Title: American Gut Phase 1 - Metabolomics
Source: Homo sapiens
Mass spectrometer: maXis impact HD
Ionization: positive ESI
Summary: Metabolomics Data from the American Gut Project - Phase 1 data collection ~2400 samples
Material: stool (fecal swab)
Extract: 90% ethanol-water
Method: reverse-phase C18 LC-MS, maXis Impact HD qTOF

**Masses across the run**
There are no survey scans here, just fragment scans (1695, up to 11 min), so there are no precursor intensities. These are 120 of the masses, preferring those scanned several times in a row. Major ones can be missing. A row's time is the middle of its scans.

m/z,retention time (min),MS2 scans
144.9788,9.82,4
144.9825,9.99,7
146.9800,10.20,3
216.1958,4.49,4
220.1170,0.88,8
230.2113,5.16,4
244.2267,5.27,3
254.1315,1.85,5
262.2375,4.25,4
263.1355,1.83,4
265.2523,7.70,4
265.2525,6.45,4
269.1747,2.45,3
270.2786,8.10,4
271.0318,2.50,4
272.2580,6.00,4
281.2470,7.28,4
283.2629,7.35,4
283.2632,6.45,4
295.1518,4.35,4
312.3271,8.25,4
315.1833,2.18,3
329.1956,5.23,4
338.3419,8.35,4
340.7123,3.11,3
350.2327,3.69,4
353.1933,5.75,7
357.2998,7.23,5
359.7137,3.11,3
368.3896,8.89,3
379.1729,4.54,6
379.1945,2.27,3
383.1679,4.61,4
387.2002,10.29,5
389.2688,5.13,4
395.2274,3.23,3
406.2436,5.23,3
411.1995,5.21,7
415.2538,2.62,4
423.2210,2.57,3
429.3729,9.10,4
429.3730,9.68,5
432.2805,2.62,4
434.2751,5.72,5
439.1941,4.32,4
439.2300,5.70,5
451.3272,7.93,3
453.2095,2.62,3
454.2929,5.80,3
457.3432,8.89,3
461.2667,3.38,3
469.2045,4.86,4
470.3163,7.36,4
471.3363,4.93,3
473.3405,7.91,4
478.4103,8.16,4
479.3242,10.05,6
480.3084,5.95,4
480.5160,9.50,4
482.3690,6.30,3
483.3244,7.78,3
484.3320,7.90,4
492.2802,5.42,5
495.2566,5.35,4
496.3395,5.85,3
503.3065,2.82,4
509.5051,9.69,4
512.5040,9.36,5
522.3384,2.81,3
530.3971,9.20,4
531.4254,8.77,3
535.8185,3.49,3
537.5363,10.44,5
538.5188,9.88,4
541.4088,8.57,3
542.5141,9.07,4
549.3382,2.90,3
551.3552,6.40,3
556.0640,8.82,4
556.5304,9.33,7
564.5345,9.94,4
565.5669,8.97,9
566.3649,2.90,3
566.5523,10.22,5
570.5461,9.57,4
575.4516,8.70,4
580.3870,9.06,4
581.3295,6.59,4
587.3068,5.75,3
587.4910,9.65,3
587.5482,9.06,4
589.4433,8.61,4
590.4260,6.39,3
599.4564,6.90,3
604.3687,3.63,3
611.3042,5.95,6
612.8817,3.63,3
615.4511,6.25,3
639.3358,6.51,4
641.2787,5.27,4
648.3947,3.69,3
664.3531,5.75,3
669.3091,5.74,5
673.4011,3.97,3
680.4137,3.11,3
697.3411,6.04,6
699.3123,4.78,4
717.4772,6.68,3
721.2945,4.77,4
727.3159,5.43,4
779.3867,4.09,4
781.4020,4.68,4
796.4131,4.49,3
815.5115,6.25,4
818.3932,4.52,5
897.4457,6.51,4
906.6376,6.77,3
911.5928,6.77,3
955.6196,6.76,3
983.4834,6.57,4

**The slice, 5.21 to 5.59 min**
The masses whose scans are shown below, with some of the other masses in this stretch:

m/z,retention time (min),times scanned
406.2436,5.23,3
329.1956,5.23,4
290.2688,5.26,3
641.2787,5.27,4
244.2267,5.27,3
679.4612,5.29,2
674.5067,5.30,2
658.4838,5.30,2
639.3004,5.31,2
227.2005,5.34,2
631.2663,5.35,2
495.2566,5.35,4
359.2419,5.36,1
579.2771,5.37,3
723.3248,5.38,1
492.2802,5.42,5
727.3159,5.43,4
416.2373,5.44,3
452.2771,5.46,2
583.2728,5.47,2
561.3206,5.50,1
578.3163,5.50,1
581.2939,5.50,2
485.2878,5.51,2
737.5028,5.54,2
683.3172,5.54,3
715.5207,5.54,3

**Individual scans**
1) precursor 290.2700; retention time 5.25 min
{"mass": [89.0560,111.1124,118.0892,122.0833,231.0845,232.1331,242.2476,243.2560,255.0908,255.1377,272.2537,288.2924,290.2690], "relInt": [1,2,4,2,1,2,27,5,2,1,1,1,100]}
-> The ion is C16H36NO3+. This scan alone may not settle the call.
Fragment ions:
242.2476 C15H32NO+ loss of CH4O2
290.2690 C16H36NO3+ precursor

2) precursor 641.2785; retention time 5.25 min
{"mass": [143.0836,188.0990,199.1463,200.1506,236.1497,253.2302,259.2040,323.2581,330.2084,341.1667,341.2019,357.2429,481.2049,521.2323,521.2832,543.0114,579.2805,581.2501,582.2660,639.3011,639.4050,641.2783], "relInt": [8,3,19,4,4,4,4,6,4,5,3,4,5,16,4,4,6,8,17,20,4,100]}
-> Tentative composition C29H46NaO14+. This scan alone may not settle the call.

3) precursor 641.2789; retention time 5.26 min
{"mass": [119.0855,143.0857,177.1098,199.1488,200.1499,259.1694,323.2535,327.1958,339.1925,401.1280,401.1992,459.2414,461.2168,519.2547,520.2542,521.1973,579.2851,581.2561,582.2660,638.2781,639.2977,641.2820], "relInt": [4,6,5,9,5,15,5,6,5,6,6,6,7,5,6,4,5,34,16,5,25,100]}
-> Mass differences fit C2H4O2 to 581.2561, C6H12O6 to 461.2168. By mass alone: 143.0857 C11H11+, 119.0855 C9H11+. No formula scored well. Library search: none.

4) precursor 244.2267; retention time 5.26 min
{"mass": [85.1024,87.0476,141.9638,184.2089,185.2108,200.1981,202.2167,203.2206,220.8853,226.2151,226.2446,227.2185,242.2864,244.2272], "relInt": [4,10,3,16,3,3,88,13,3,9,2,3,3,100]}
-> C14H30NO2+; most likely C14H29NO2 as [M+H]+. No structure assigned. This scan alone may not settle the call.
Fragment ions:
202.2167 C12H28NO+ loss of C2H2O
226.2151 C14H28NO+ loss of H2O
244.2272 C14H30NO2+ precursor

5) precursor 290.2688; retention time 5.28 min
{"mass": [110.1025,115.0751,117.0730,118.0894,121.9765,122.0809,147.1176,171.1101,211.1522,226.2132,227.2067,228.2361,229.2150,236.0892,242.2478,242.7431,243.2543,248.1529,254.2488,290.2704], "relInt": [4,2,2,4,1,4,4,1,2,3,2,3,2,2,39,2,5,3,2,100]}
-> Tentative composition C16H36NO3+.
Fragment ions:
115.0751 C6H11O2+
122.0809 C4H12NO3+
229.2150 C14H29O2+ loss of C2H7NO
242.2478 C15H32NO+ loss of CH4O2
254.2488 C16H32NO+ loss of 2 H2O
290.2704 C16H36NO3+ precursor

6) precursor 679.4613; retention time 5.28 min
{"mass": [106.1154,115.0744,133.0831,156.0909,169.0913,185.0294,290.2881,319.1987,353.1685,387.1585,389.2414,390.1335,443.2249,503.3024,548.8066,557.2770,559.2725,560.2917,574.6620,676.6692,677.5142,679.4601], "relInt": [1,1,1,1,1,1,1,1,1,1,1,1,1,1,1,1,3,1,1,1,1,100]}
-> Tentative composition C33H68NaO12+. Another ion of the same compound would help confirm this.

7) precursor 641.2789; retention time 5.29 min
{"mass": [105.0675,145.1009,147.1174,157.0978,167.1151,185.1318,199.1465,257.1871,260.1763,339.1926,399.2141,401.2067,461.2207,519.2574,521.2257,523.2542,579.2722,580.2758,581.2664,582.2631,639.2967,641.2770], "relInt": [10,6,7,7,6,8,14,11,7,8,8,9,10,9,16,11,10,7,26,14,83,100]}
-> Tentative composition C29H46NaO14+. This scan alone may not settle the call.

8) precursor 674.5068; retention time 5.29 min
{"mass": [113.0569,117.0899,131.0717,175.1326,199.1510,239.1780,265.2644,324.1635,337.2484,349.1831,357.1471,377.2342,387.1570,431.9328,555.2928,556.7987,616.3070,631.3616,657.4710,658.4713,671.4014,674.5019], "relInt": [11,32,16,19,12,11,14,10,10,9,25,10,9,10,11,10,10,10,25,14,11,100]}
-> Tentative composition C33H72NO12+. This scan alone may not settle the call.

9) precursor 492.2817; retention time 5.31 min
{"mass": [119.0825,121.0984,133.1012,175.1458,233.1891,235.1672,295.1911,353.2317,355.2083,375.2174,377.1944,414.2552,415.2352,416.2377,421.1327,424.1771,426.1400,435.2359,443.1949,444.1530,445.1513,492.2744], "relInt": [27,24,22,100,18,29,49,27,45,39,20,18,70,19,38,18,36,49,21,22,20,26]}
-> The ion is C23H42NO10+. This scan alone may not settle the call. Much of the strong signal is not assigned to this ion.

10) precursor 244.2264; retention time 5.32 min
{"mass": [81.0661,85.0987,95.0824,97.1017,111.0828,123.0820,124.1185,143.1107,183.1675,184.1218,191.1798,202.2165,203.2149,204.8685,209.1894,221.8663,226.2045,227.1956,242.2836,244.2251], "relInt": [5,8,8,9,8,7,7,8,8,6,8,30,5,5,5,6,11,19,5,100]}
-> Tentative composition C14H30NO2+.

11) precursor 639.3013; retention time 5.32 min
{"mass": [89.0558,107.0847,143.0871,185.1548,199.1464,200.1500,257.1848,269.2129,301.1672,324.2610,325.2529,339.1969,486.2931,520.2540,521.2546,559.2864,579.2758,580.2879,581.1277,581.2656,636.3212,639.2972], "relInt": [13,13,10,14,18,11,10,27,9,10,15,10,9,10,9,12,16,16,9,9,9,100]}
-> Tentative composition C30H48NaO13+. This scan alone may not settle the call.

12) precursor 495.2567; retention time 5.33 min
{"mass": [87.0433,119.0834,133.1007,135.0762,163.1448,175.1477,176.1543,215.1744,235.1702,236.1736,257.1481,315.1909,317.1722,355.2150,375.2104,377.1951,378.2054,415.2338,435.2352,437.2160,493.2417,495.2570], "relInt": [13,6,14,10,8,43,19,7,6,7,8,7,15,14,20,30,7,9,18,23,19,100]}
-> Tentative composition C24H40NaO9+. This scan alone may not settle the call.
Fragment ions:
87.0433 C4H7O2+
133.1007 C10H13+
175.1477 C13H19+
235.1702 C15H23O2+
315.1909 C18H28NaO3+
317.1722 C17H26NaO4+
377.1951 C21H29O6+
415.2338 C21H35O8+ loss of C3H5NaO
435.2352 C22H36NaO7+ loss of C2H4O2
495.2570 C24H40NaO9+ precursor

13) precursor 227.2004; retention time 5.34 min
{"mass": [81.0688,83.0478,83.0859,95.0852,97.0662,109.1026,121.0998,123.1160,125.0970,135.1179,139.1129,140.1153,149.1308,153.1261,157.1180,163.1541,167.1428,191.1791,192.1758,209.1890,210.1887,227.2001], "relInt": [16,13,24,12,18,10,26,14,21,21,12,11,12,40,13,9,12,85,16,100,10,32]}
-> C14H27O2+; most likely C14H26O2 as [M+H]+. No structure assigned. This scan alone may not settle the call.
Fragment ions:
81.0688 C6H9+
83.0859 C6H11+
95.0852 C7H11+
123.1160 C9H15+
167.1428 C11H19O+ loss of C3H8O
191.1791 C14H23+ loss of 2 H2O
209.1890 C14H25O+ loss of H2O
227.2001 C14H27O2+ precursor

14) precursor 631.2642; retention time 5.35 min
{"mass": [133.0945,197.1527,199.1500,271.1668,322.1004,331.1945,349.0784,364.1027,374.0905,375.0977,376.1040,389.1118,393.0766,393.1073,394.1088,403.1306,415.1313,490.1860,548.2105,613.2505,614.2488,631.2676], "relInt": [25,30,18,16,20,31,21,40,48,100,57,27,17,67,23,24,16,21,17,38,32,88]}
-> Mass differences fit H2O to 613.2505. No formula scored well. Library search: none.

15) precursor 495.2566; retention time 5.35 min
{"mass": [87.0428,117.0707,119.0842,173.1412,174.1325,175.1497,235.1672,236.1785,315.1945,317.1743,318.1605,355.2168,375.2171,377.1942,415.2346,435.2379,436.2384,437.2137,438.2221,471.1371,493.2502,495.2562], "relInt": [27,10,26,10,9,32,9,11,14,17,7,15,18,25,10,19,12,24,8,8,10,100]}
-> Tentative composition C24H40NaO9+. This scan alone may not settle the call.

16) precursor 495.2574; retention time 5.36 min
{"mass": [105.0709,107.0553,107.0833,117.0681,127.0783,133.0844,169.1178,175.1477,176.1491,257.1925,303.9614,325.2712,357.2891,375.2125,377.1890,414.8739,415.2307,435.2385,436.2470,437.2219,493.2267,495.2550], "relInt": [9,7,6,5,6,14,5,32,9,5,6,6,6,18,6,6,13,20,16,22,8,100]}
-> Tentative composition C24H40NaO9+. This scan alone may not settle the call.

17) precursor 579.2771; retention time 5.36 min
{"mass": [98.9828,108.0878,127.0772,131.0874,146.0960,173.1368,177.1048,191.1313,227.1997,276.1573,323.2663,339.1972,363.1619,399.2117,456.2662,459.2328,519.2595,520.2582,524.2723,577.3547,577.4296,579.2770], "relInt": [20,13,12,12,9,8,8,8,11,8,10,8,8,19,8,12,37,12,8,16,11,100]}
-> Tentative composition C28H44NaO11+. This scan alone may not settle the call.

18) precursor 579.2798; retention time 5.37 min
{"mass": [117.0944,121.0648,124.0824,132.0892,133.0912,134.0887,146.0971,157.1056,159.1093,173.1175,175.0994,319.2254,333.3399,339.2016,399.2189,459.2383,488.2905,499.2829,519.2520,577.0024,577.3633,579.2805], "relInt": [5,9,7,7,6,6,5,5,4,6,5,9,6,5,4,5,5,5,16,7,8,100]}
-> Tentative composition C28H44NaO11+. This scan alone may not settle the call.

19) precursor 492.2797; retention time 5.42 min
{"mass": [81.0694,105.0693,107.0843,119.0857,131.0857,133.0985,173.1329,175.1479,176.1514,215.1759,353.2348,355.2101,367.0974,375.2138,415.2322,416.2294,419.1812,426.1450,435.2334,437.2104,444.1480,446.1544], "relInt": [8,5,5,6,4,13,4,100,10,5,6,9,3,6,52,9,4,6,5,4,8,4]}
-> C23H42NO10+; most likely C23H38O10 as [M+NH4]+. No structure assigned.
Candidates for C23H38O10 [M+NH4]+, with the chance of each:
(4,6,7,9-tetraacetyloxy-5-propyldecan-2-yl) acetate, CCCC(C(CC(C)OC(C)=O)OC(C)=O)C(OC(C)=O)C(CC(C)OC(C)=O)OC(C)=O 0.09
CCCC(CC(CC(CC(CC(C)OC(C)=O)OC(C)=O)OC(C)=O)OC(C)=O)OC(C)=O (in silico) 0.05
other 0.86
Fragment ions:
81.0694 C6H9+
105.0693 C8H9+
107.0843 C8H11+
119.0857 C9H11+
173.1329 C13H17+
175.1479 C13H19+
355.2101 C19H31O6+
375.2138 C22H31O5+
415.2322 C21H35O8+ loss of C2H7NO2
416.2294 C20H34NO8+ loss of C3H8O2

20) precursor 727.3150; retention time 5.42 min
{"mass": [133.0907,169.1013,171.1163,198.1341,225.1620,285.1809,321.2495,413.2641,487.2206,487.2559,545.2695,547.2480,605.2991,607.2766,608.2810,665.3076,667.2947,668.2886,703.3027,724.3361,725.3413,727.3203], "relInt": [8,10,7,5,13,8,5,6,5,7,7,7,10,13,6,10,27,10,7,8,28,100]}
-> Mass differences fit C2H4O2 to 667.2947, C6H12O6 to 547.2480. By mass alone: 171.1163 C13H15+, 169.1013 C13H13+. No formula scored well. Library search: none.

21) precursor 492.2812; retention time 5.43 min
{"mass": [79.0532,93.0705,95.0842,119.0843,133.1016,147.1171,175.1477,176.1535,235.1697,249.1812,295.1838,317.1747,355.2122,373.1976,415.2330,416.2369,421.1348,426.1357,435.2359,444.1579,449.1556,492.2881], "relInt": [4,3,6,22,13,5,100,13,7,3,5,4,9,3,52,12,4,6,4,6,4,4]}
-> C23H42NO10+; most likely C23H38O10 as [M+NH4]+. No structure assigned. Likely class: Carboxylic acids and derivatives.
Candidates for C23H38O10 [M+NH4]+, with the chance of each:
(4,6,7,9-tetraacetyloxy-5-propyldecan-2-yl) acetate, CCCC(C(CC(C)OC(C)=O)OC(C)=O)C(OC(C)=O)C(CC(C)OC(C)=O)OC(C)=O 0.09
CCCC(CC(CC(CC(CC(C)OC(C)=O)OC(C)=O)OC(C)=O)OC(C)=O)OC(C)=O (in silico) 0.05
other 0.86
Fragment ions:
79.0532 C6H7+
119.0843 C9H11+
133.1016 C10H13+
147.1171 C11H15+
175.1477 C13H19+
235.1697 C15H23O2+
355.2122 C19H31O6+
415.2330 C21H35O8+ loss of C2H7NO2

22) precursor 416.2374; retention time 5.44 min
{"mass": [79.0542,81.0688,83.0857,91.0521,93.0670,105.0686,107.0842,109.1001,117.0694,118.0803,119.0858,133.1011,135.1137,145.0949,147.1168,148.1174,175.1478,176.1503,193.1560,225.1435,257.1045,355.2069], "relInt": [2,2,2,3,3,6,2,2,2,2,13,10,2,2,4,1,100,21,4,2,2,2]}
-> Tentatively Cc1cc(C(C)(C)C)cc(C)c1CN1CCN(c2ccc(S(N)(=O)=O)cc2)CC1 (C23H33N3O2S, [M+H]+).
Candidates for C23H33N3O2S [M+H]+, with the chance of each:
Cc1cc(C(C)(C)C)cc(C)c1CN1CCN(c2ccc(S(N)(=O)=O)cc2)CC1 0.52
other 0.48
Fragment ions:
119.0858 C9H11+
133.1011 C10H13+
147.1168 C11H15+
175.1478 C13H19+

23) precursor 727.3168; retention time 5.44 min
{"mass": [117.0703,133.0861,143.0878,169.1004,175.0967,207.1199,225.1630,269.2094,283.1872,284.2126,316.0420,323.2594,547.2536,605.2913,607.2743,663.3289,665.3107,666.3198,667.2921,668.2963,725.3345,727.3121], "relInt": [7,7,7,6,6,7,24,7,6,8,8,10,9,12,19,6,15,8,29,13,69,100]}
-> Tentative composition C35H51O16+.
Fragment ions:
117.0703 C9H9+
133.0861 C6H13O3+
169.1004 C13H13+
175.0967 C8H15O4+
225.1630 C17H21+
269.2094 C16H29O3+
284.2126 C20H28O+•
316.0420 C12H12O10+•
323.2594 C20H35O3+
547.2536 C29H39O10+
605.2913 C32H45O11+
607.2743 C31H43O12+
666.3198 C34H50O13+•
667.2921 C33H47O14+ loss of C2H4O2
727.3121 C35H51O16+ precursor

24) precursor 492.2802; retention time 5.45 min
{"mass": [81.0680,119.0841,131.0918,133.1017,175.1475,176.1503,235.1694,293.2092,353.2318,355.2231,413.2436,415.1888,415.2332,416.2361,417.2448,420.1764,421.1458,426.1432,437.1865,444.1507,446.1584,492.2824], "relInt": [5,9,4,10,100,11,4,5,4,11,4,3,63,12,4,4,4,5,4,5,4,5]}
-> C23H42NO10+; most likely C23H38O10 as [M+NH4]+. No structure assigned. This scan alone may not settle the call.
Fragment ions:
133.1017 C10H13+
175.1475 C13H19+
235.1694 C15H23O2+
293.2092 C18H29O3+
415.2332 C21H35O8+ loss of C2H7NO2
492.2824 C23H42NO10+ precursor

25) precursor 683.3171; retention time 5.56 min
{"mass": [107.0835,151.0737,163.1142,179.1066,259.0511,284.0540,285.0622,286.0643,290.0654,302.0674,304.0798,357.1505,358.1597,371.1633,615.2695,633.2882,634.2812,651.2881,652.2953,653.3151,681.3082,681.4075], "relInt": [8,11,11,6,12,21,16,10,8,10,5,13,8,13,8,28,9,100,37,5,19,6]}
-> Mass differences fit CH4O to 651.2881. No formula scored well. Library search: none.

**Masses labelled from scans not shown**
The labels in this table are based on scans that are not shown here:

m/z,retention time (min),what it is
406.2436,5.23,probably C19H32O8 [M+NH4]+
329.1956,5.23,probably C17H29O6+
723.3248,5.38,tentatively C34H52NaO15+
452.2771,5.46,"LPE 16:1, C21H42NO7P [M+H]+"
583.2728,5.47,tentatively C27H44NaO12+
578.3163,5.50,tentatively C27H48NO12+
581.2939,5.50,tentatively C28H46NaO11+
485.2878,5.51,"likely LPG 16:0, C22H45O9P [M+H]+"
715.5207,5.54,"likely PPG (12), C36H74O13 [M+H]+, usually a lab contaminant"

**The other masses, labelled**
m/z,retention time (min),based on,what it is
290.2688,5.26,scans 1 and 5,probably C16H36NO3+
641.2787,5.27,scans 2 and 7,tentatively C29H46NaO14+
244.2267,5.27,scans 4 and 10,probably C14H29NO2 [M+H]+
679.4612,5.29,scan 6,tentatively C33H68NaO12+
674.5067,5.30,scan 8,tentatively C33H72NO12+
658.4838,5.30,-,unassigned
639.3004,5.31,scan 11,tentatively C30H48NaO13+
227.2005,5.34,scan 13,probably C14H26O2 [M+H]+
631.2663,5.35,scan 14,unassigned
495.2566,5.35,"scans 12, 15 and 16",tentatively C24H40NaO9+
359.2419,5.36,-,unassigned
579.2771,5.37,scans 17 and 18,tentatively C28H44NaO11+
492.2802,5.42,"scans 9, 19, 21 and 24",probably C23H38O10 [M+NH4]+
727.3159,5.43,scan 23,tentatively C35H51O16+
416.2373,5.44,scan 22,"tentatively Cc1cc(C(C)(C)C)cc(C)c1CN1CCN(c2ccc(S(N)(=O)=O)cc2)CC1, C23H33N3O2S [M+H]+"
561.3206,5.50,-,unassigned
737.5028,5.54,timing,"probably [M+Na]+ of the molecule that gives 715.5207 (likely PPG (12)), usually a lab contaminant"
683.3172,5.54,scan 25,unassigned

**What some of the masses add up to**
- At 5.54 min, 2 masses probably come from one molecule, likely PPG (12) (C36H74O13), usually a lab contaminant: 715.5207 [M+H]+ and 737.5028 [M+Na]+.